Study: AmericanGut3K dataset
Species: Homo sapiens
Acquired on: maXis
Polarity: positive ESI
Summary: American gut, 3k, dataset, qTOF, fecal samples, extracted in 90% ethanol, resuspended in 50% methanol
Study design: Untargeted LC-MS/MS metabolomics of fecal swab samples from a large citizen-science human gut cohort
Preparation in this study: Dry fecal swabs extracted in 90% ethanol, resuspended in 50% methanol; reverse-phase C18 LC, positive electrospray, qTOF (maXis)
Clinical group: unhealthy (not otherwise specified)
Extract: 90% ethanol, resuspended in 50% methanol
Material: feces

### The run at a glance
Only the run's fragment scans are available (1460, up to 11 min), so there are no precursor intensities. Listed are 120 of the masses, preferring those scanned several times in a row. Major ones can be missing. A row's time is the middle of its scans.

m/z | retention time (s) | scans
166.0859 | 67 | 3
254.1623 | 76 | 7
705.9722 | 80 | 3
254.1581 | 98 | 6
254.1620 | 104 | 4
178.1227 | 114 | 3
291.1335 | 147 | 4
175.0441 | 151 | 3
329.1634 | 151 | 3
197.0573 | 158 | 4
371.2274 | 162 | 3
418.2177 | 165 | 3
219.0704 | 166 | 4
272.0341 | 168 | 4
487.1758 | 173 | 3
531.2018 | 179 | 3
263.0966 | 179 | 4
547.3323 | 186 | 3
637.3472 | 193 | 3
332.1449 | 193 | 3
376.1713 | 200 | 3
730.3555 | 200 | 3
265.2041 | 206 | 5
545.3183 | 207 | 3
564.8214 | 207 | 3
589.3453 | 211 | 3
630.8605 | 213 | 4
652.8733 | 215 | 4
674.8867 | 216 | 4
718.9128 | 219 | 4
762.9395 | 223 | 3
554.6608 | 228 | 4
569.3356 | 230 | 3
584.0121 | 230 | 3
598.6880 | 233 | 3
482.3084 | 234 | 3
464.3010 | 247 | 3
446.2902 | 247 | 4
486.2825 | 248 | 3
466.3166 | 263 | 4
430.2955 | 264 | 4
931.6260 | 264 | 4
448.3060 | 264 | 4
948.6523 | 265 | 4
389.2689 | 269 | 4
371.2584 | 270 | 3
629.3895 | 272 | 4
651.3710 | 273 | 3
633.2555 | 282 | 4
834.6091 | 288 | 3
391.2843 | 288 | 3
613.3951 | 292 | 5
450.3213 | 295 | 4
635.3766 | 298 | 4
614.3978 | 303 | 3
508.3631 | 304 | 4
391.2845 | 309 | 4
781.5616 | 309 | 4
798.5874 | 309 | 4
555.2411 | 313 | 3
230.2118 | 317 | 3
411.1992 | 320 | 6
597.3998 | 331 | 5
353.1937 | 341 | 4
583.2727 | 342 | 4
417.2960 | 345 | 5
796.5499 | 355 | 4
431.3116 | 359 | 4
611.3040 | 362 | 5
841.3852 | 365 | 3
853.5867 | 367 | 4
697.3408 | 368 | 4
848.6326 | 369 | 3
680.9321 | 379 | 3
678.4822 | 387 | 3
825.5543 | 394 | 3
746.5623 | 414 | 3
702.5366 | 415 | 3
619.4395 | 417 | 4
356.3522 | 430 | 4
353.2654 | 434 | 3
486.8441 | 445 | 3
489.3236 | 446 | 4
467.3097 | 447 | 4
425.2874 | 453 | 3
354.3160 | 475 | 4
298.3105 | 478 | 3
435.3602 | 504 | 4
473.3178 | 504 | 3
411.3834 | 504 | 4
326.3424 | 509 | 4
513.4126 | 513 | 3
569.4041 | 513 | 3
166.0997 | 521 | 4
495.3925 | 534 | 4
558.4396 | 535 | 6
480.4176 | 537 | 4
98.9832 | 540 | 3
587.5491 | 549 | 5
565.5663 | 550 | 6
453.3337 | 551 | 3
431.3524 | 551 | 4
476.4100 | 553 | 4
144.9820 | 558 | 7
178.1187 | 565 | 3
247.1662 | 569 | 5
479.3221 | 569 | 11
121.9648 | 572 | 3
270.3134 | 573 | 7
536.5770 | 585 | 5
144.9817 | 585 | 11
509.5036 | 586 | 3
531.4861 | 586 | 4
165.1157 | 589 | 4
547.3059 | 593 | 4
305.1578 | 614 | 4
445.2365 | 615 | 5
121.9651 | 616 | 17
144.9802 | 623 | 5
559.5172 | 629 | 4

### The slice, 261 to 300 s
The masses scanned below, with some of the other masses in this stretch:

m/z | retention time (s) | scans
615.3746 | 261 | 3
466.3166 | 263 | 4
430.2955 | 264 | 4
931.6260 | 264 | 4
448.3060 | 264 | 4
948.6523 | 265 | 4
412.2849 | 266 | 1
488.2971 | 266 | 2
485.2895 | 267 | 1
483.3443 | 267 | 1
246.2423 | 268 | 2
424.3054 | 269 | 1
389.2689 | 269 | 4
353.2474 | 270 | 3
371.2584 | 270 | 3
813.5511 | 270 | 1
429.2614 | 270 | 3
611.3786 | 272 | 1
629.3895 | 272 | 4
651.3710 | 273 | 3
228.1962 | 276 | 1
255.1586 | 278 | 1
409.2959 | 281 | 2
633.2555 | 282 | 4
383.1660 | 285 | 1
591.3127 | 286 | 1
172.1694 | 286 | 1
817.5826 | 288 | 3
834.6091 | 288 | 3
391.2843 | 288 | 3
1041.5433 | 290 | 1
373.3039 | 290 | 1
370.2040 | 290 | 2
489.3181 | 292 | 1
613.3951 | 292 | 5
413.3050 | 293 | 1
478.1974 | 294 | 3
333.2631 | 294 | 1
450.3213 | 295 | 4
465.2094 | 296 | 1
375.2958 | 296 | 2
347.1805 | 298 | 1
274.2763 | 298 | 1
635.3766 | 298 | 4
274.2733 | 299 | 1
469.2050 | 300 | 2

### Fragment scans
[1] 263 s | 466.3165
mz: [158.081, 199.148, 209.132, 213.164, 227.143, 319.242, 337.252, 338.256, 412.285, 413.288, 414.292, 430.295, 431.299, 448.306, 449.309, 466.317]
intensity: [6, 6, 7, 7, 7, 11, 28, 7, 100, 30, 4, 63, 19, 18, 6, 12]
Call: The precursor loses H2O (water) to 448.306, H4O2 (two waters) to 430.295. [M+H]+, C26H43NO6, CC(CCC(=O)NCC(=O)O)C1CCC2C3C(O)CC4CC(O)CCC4(C)C3CC(O)C12C, glycocholic acid [level 2]

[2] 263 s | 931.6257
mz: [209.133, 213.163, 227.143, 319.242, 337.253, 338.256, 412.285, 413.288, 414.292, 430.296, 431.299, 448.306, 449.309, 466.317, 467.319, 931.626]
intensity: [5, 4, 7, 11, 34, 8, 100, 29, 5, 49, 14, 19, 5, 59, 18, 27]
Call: Elutes with scan 1, and the two masses fit one molecule, C26H43NO6, as [M+H]+ there and [2M+H]+ here. The ion is then C52H87N2O12+.

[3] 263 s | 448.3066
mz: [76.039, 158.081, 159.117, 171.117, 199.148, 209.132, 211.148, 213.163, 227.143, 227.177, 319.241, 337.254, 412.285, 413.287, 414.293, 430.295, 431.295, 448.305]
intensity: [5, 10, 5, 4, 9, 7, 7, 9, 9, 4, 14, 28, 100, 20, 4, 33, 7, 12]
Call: Appears at about the same time as scan 1, and together they fit one molecule, C26H43NO6, as [M+H]+ there and [M+H-H2O]+ here. The ion is then C26H42NO5+.

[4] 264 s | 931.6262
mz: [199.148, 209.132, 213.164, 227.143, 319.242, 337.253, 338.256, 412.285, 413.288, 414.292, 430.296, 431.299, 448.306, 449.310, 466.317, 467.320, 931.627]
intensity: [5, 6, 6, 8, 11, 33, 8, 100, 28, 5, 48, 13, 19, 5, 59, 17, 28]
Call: Elutes with scan 1, and together they fit one molecule, C26H43NO6, as [M+H]+ there and [2M+H]+ here. So this ion is probably C52H87N2O12+.

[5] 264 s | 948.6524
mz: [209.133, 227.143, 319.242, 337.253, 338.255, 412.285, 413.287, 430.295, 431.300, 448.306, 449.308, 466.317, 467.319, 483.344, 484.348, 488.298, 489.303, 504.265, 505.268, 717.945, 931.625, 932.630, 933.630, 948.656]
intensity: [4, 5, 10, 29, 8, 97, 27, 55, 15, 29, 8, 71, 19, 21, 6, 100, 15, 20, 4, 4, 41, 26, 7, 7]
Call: Comes out with scan 1, and the two masses fit one molecule, C26H43NO6, as [M+H]+ there and [2M+NH4]+ here. Losses from the precursor: NH3 to 931.625. [2M+NH4]+ of C26H43NO6; probably glycocholic acid, CC(CCC(=O)NCC(=O)O)C1CCC2C3C(O)CC4CC(O)CCC4(C)C3CC(O)C12C or a near isomer. This ion alone may not settle the call. (p = 0.83)

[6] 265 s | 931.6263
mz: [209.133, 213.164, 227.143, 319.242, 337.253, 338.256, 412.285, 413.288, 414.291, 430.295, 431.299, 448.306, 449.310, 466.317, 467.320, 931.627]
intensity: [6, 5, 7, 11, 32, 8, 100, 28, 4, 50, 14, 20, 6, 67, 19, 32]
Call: Comes out with scan 1, and the two masses fit one molecule, C26H43NO6, as [M+H]+ there and [2M+H]+ here. So this ion is probably C52H87N2O12+.

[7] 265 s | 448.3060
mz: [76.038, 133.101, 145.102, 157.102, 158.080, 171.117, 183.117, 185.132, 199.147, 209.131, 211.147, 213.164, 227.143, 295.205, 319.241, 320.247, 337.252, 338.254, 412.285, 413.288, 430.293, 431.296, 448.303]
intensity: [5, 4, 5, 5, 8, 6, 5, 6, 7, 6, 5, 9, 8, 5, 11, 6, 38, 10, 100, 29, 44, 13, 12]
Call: Comes out with scan 1, and together they fit one molecule, C26H43NO6, as [M+H]+ there and [M+H-H2O]+ here. So this ion is probably C26H42NO5+.

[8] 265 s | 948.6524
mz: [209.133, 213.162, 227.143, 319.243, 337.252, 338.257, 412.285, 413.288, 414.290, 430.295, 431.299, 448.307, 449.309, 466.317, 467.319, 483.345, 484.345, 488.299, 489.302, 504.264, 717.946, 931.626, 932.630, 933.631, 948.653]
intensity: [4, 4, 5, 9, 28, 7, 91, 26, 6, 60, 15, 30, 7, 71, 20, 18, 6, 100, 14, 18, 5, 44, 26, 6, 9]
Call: Appears at about the same time as scan 1, and the two masses fit one molecule, C26H43NO6, as [M+H]+ there and [2M+NH4]+ here. Losses from the precursor: NH3 to 931.626. [2M+NH4]+ of C26H43NO6; probably glycocholic acid, CC(CCC(=O)NCC(=O)O)C1CCC2C3C(O)CC4CC(O)CCC4(C)C3CC(O)C12C or a near isomer. (p = 0.84) Likely class: Steroids and steroid derivatives. This ion alone may not settle the call.

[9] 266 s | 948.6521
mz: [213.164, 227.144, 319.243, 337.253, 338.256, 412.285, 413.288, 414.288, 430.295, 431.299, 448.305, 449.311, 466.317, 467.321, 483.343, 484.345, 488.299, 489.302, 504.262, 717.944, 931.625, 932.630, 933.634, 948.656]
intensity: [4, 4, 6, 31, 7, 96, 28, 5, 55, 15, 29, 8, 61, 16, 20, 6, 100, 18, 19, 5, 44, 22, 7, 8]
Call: Comes out with scan 1, and the two masses fit one molecule, C26H43NO6, as [M+H]+ there and [2M+NH4]+ here. Losses from the precursor: NH3 to 931.625. Tentatively glycocholic acid, CC(CCC(=O)NCC(=O)O)C1CCC2C3C(O)CC4CC(O)CCC4(C)C3CC(O)C12C (C26H43NO6, [2M+NH4]+). This ion alone may not settle the call. (p = 0.60)

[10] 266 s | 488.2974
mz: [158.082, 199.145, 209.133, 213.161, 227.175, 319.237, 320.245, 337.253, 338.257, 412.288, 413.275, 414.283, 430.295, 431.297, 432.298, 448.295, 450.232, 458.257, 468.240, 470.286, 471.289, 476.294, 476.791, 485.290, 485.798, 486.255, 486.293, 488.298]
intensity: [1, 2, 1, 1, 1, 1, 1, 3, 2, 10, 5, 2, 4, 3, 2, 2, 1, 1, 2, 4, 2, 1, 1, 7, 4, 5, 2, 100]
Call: Elutes with scan 1, and together they fit one molecule, C26H43NO6, as [M+H]+ there and [M+Na]+ here. So this ion is probably C26H43NNaO6+.

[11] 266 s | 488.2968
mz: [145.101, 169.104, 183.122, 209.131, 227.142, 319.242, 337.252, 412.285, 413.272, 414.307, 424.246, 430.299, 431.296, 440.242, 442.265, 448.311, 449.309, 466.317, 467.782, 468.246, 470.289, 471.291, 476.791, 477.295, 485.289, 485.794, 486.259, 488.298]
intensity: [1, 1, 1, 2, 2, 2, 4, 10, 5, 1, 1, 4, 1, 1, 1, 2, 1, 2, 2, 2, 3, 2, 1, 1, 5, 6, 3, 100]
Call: Comes out with scan 1, and together they fit one molecule, C26H43NO6, as [M+H]+ there and [M+Na]+ here. [M+Na]+ of C26H43NO6: glycocholic acid, CC(CCC(=O)NCC(=O)O)C1CCC2C3C(O)CC4CC(O)CCC4(C)C3CC(O)C12C, or an isomer much like it. (p = 0.91).
Ranked candidates for C26H43NO6 [M+Na]+: glycocholic acid, CC(CCC(=O)NCC(=O)O)C1CCC2C3C(O)CC4CC(O)CCC4(C)C3CC(O)C12C, p=27%; CC(CCC(=O)NCC(=O)O)C1CCC2C3(O)CCC4CC(O)CCC4(C)C3CC(O)C12C, p=7%; something else, p=66%

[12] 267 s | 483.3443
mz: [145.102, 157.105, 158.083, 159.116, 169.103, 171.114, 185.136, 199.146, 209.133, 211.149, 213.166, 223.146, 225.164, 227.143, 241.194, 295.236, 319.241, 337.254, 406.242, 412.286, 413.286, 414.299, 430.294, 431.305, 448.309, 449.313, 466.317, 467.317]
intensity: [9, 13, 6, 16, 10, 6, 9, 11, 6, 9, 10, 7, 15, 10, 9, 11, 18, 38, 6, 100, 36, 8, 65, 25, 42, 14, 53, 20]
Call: Appears at about the same time as scan 1, and the two masses fit one molecule, C26H43NO6, as [M+H]+ there and [M+NH4]+ here. [M+NH4]+ of C26H43NO6: glycocholic acid, CC(CCC(=O)NCC(=O)O)C1CCC2C3C(O)CC4CC(O)CCC4(C)C3CC(O)C12C, or an isomer much like it. (p = 0.94).
Ranked candidates for C26H43NO6 [M+NH4]+: glycocholic acid, CC(CCC(=O)NCC(=O)O)C1CCC2C3C(O)CC4CC(O)CCC4(C)C3CC(O)C12C, p=45%; CC(CCC(=O)NCC(=O)O)C1CCC2C3(O)CCC4CC(O)CCC4(C)C3CC(O)C12C, p=7%; CC(CCC(=O)NCC(=O)O)C1CCC2C3CC(O)C4CC(O)CCC4(C)C3CC(O)C12C, p=4%; something else, p=44%

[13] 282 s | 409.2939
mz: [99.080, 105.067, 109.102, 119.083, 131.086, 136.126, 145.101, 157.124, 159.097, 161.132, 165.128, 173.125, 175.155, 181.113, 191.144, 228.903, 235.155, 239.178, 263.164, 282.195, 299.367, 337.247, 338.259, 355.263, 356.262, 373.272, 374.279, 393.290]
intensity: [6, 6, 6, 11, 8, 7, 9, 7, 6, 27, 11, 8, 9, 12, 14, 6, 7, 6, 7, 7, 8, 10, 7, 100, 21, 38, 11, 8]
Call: Assigned ions: 373.272 C24H37O3+, 355.263 C24H35O2+. Ion formula C24H41O5+; adduct and structure open. (p = 1.00). Likely class: Steroids and steroid derivatives.
Ranked candidates for C24H40O5 [M+H]+: Muricholic acid, CC(CCC(=O)O)C1CCC2C3C(O)C(O)C4CC(O)CCC4(C)C3CCC12C, p=7%; cholic acid, CC(CCC(=O)O)C1CCC2C3C(O)CC4CC(O)CCC4(C)C3CC(O)C12C, p=3%; something else, p=90%

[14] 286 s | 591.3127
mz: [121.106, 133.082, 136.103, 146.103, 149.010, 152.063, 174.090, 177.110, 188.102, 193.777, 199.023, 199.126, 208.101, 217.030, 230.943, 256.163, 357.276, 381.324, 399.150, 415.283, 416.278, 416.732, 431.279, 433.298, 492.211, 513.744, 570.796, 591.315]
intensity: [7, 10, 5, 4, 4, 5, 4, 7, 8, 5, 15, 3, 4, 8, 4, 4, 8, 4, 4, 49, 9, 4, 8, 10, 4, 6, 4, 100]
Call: [M+Na]+ of C30H48O10; a weak lead is deoxycholic acid 3-glucuronide, CC(CCC(=O)O)C1CCC2C3CCC4CC(OC5OC(C(=O)O)C(O)C(O)C5O)CCC4(C)C3CC(O)C12C or something close to it. (p = 0.58) Likely class: Steroids and steroid derivatives.

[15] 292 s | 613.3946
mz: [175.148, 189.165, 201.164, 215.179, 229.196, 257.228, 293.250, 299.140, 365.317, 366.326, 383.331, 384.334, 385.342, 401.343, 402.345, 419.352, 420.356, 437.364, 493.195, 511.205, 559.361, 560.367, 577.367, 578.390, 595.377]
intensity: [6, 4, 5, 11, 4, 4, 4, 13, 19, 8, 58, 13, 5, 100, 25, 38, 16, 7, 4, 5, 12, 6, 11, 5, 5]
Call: Losses from the precursor: 3 H2O to 559.361. Likely formula C33H56O10 ([M+H]+, ion C33H57O10+). (p = 0.73) Likely class: Steroids and steroid derivatives.

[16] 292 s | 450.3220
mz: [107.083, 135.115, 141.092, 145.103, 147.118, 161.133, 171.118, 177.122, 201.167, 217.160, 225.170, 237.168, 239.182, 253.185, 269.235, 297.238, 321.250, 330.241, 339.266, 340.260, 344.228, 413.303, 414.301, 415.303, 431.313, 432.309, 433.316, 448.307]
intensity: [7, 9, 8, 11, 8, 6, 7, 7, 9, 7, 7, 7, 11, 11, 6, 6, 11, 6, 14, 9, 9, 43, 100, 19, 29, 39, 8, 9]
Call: Losses from the precursor: H2O to 432.309, 2 H2O to 414.301. Tentatively glycodeoxycholic acid, CC(CCC(=O)NCC(=O)O)C1CCC2C3CCC4CC(O)CCC4(C)C3CC(O)C12C (C26H43NO5, [M+H]+). A better scan would help confirm this. (p = 0.54).
Ranked candidates for C26H43NO5 [M+H]+: glycodeoxycholic acid, CC(CCC(=O)NCC(=O)O)C1CCC2C3CCC4CC(O)CCC4(C)C3CC(O)C12C, p=54%; Glycohyodeoxycholic acid, CC(CCC(=O)NCC(=O)O)C1CCC2C3CC(O)C4CC(O)CCC4(C)C3CCC12C, p=3%; something else, p=43%

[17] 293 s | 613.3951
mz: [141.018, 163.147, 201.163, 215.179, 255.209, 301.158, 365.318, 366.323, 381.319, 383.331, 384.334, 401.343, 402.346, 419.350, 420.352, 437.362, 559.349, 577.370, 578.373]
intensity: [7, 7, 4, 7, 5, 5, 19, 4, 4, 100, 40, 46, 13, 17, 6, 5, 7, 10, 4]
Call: [M+H]+ of C33H56O10; a weak lead is cholestane-3,7,12,25-tetrol-3-glucuronide, CC(CCCC(C)(C)O)C1CCC2C3C(O)CC4CC(OC5OC(C(=O)O)C(O)C(O)C5O)CCC4(C)C3CC(O)C12C or something close to it. (p = 0.51).
Ranked candidates for C33H56O10 [M+H]+: cholestane-3,7,12,25-tetrol-3-glucuronide, CC(CCCC(C)(C)O)C1CCC2C3C(O)CC4CC(OC5OC(C(=O)O)C(O)C(O)C5O)CCC4(C)C3CC(O)C12C, p=20%; something else, p=80%

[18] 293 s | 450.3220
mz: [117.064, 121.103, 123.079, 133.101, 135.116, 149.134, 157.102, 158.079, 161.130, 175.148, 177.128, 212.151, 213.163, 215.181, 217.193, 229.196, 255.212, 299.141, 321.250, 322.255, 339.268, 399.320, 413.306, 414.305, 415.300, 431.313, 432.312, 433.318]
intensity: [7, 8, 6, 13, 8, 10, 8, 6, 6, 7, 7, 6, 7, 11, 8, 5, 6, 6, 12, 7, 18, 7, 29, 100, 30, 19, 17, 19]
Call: Losses from the precursor: H2O to 432.312. Ion formula C26H44NO5+; adduct and structure open.

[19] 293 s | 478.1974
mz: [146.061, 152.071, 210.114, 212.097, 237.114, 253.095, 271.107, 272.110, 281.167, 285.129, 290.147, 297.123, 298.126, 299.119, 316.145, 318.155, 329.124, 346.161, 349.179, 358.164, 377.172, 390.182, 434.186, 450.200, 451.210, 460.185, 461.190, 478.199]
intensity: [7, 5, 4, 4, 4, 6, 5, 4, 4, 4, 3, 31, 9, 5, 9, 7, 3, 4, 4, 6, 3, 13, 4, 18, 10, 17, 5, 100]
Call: Losses from the precursor: H2O to 460.185, CO to 450.200, C6H10O5 to 316.145. Best ion formula, uncertain: C26H28N3O6+. (p = 0.66)

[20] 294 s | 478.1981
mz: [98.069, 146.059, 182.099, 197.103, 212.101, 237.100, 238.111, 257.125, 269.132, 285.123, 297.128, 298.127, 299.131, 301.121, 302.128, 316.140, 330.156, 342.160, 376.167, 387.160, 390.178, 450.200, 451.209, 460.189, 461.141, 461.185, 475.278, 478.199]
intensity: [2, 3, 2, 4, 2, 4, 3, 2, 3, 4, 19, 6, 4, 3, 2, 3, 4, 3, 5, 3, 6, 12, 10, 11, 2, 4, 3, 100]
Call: Tentative formulas, best first: C24H33NO7P+ 0.73; C21H33N3NaO6S+ 0.15; C23H29FN3O7+ 0.10. Top candidate: [M+H]+ of C24H32NO7P. Under C24H33NO7P+: fragment formulas: 460.189 C24H31NO6P+, 450.200 C23H33NO6P+, 297.128 C22H17O+.

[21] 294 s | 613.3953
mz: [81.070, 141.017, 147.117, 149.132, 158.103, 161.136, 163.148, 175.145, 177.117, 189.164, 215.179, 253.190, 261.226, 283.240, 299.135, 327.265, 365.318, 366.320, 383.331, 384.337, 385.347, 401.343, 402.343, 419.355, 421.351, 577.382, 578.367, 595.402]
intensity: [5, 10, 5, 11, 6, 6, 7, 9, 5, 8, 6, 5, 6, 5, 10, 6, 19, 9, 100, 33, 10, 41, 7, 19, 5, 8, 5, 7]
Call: Likely formula C33H56O10 ([M+H]+, ion C33H57O10+). (p = 0.71)

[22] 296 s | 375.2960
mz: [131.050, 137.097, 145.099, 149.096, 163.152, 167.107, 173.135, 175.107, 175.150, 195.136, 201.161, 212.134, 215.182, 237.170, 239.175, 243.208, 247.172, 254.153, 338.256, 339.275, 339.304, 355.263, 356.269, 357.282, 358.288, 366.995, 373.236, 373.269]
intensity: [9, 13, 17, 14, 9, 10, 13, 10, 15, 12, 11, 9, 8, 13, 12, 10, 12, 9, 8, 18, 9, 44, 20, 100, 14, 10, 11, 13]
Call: Losses from the precursor: 2 H2O to 339.275. Low-mass fragments fit 137.097 C9H13O+.

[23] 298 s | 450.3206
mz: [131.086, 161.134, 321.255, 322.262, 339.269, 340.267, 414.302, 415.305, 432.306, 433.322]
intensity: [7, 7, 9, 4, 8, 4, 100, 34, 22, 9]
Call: Ion formula C26H44NO5+; adduct and structure open. (p = 0.97). Likely class: Steroids and steroid derivatives. A better scan would help confirm this.
Ranked candidates for C26H43NO5 [M+H]+: glycodeoxycholic acid, CC(CCC(=O)NCC(=O)O)C1CCC2C3CCC4CC(O)CCC4(C)C3CC(O)C12C, p=23%; something else, p=77%

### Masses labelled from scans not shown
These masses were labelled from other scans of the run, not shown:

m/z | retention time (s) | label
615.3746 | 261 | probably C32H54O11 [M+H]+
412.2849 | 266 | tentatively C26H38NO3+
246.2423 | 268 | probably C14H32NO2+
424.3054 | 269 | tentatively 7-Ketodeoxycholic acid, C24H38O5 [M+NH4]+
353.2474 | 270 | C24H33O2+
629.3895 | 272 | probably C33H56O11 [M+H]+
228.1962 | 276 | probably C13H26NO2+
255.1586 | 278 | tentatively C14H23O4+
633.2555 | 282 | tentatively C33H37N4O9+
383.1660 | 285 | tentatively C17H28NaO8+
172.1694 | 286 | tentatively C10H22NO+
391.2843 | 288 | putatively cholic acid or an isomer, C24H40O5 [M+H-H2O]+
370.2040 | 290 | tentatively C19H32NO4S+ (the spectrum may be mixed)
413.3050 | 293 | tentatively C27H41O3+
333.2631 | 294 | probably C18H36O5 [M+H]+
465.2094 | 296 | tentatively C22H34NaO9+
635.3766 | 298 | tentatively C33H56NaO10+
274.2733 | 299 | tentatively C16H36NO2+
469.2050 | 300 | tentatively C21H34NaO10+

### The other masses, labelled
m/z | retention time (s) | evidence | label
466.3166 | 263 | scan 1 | putatively glycocholic acid, C26H43NO6 [M+H]+
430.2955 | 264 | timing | probably [M+H-2H2O]+ of the molecule that gives 466.3166 (putatively glycocholic acid)
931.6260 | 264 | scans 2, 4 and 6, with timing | probably [2M+H]+ of the molecule that gives 466.3166 (putatively glycocholic acid)
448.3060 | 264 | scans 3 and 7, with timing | probably [M+H-H2O]+ of the molecule that gives 466.3166 (putatively glycocholic acid)
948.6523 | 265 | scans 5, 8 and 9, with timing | probably [2M+NH4]+ of the molecule that gives 466.3166 (putatively glycocholic acid)
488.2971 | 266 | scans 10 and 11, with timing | probably [M+Na]+ of the molecule that gives 466.3166 (putatively glycocholic acid)
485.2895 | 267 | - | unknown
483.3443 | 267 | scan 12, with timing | probably [M+NH4]+ of the molecule that gives 466.3166 (putatively glycocholic acid)
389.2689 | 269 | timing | probably [M+H-H2O]+ of the molecule that gives 424.3054 (tentatively 7-Ketodeoxycholic acid)
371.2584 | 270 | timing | probably [M+H-2H2O]+ of the molecule that gives 424.3054 (tentatively 7-Ketodeoxycholic acid)
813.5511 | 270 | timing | probably [2M+H]+ of the molecule that gives 424.3054 (tentatively 7-Ketodeoxycholic acid)
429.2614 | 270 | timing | probably [M+Na]+ of the molecule that gives 424.3054 (tentatively 7-Ketodeoxycholic acid)
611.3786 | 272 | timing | probably [M+H-H2O]+ of the molecule that gives 629.3895 (C33H56O11)
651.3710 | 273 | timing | probably [M+Na]+ of the molecule that gives 629.3895 (C33H56O11)
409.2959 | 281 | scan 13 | C24H41O5+
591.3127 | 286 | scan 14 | tentatively deoxycholic acid 3-glucuronide or an isomer, C30H48O10 [M+Na]+
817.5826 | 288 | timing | probably [2M+H]+ of the molecule that gives 391.2843 (putatively cholic acid or an isomer)
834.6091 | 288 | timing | probably [2M+NH4]+ of the molecule that gives 391.2843 (putatively cholic acid or an isomer)
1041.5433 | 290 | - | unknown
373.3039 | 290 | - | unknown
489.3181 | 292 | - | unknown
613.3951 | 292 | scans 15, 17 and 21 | tentatively cholestane-3,7,12,25-tetrol-3-glucuronide or an isomer, C33H56O10 [M+H]+
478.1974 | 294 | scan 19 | tentatively C26H28N3O6+
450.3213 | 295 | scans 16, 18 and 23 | tentatively glycodeoxycholic acid, C26H43NO5 [M+H]+
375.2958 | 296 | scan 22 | unknown
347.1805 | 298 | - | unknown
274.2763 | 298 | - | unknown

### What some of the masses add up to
- At 263 s, 7 masses probably come from one molecule, putatively glycocholic acid (C26H43NO6): 466.3166 [M+H]+, 488.2971 [M+Na]+, 483.3443 [M+NH4]+, 448.3060 [M+H-H2O]+, 430.2955 [M+H-2H2O]+, 931.6260 [2M+H]+ and 948.6523 [2M+NH4]+.
- At 269 s, 5 masses probably come from one molecule, tentatively 7-Ketodeoxycholic acid (C24H38O5): 424.3054 [M+NH4]+, 429.2614 [M+Na]+, 389.2689 [M+H-H2O]+, 371.2584 [M+H-2H2O]+ and 813.5511 [2M+H]+.
- At 272 s, 3 masses probably come from one molecule, C33H56O11: 629.3895 [M+H]+, 651.3710 [M+Na]+ and 611.3786 [M+H-H2O]+.
- At 288 s, 3 masses probably come from one molecule, putatively cholic acid or an isomer (C24H40O5): 391.2843 [M+H-H2O]+, 817.5826 [2M+H]+ and 834.6091 [2M+NH4]+.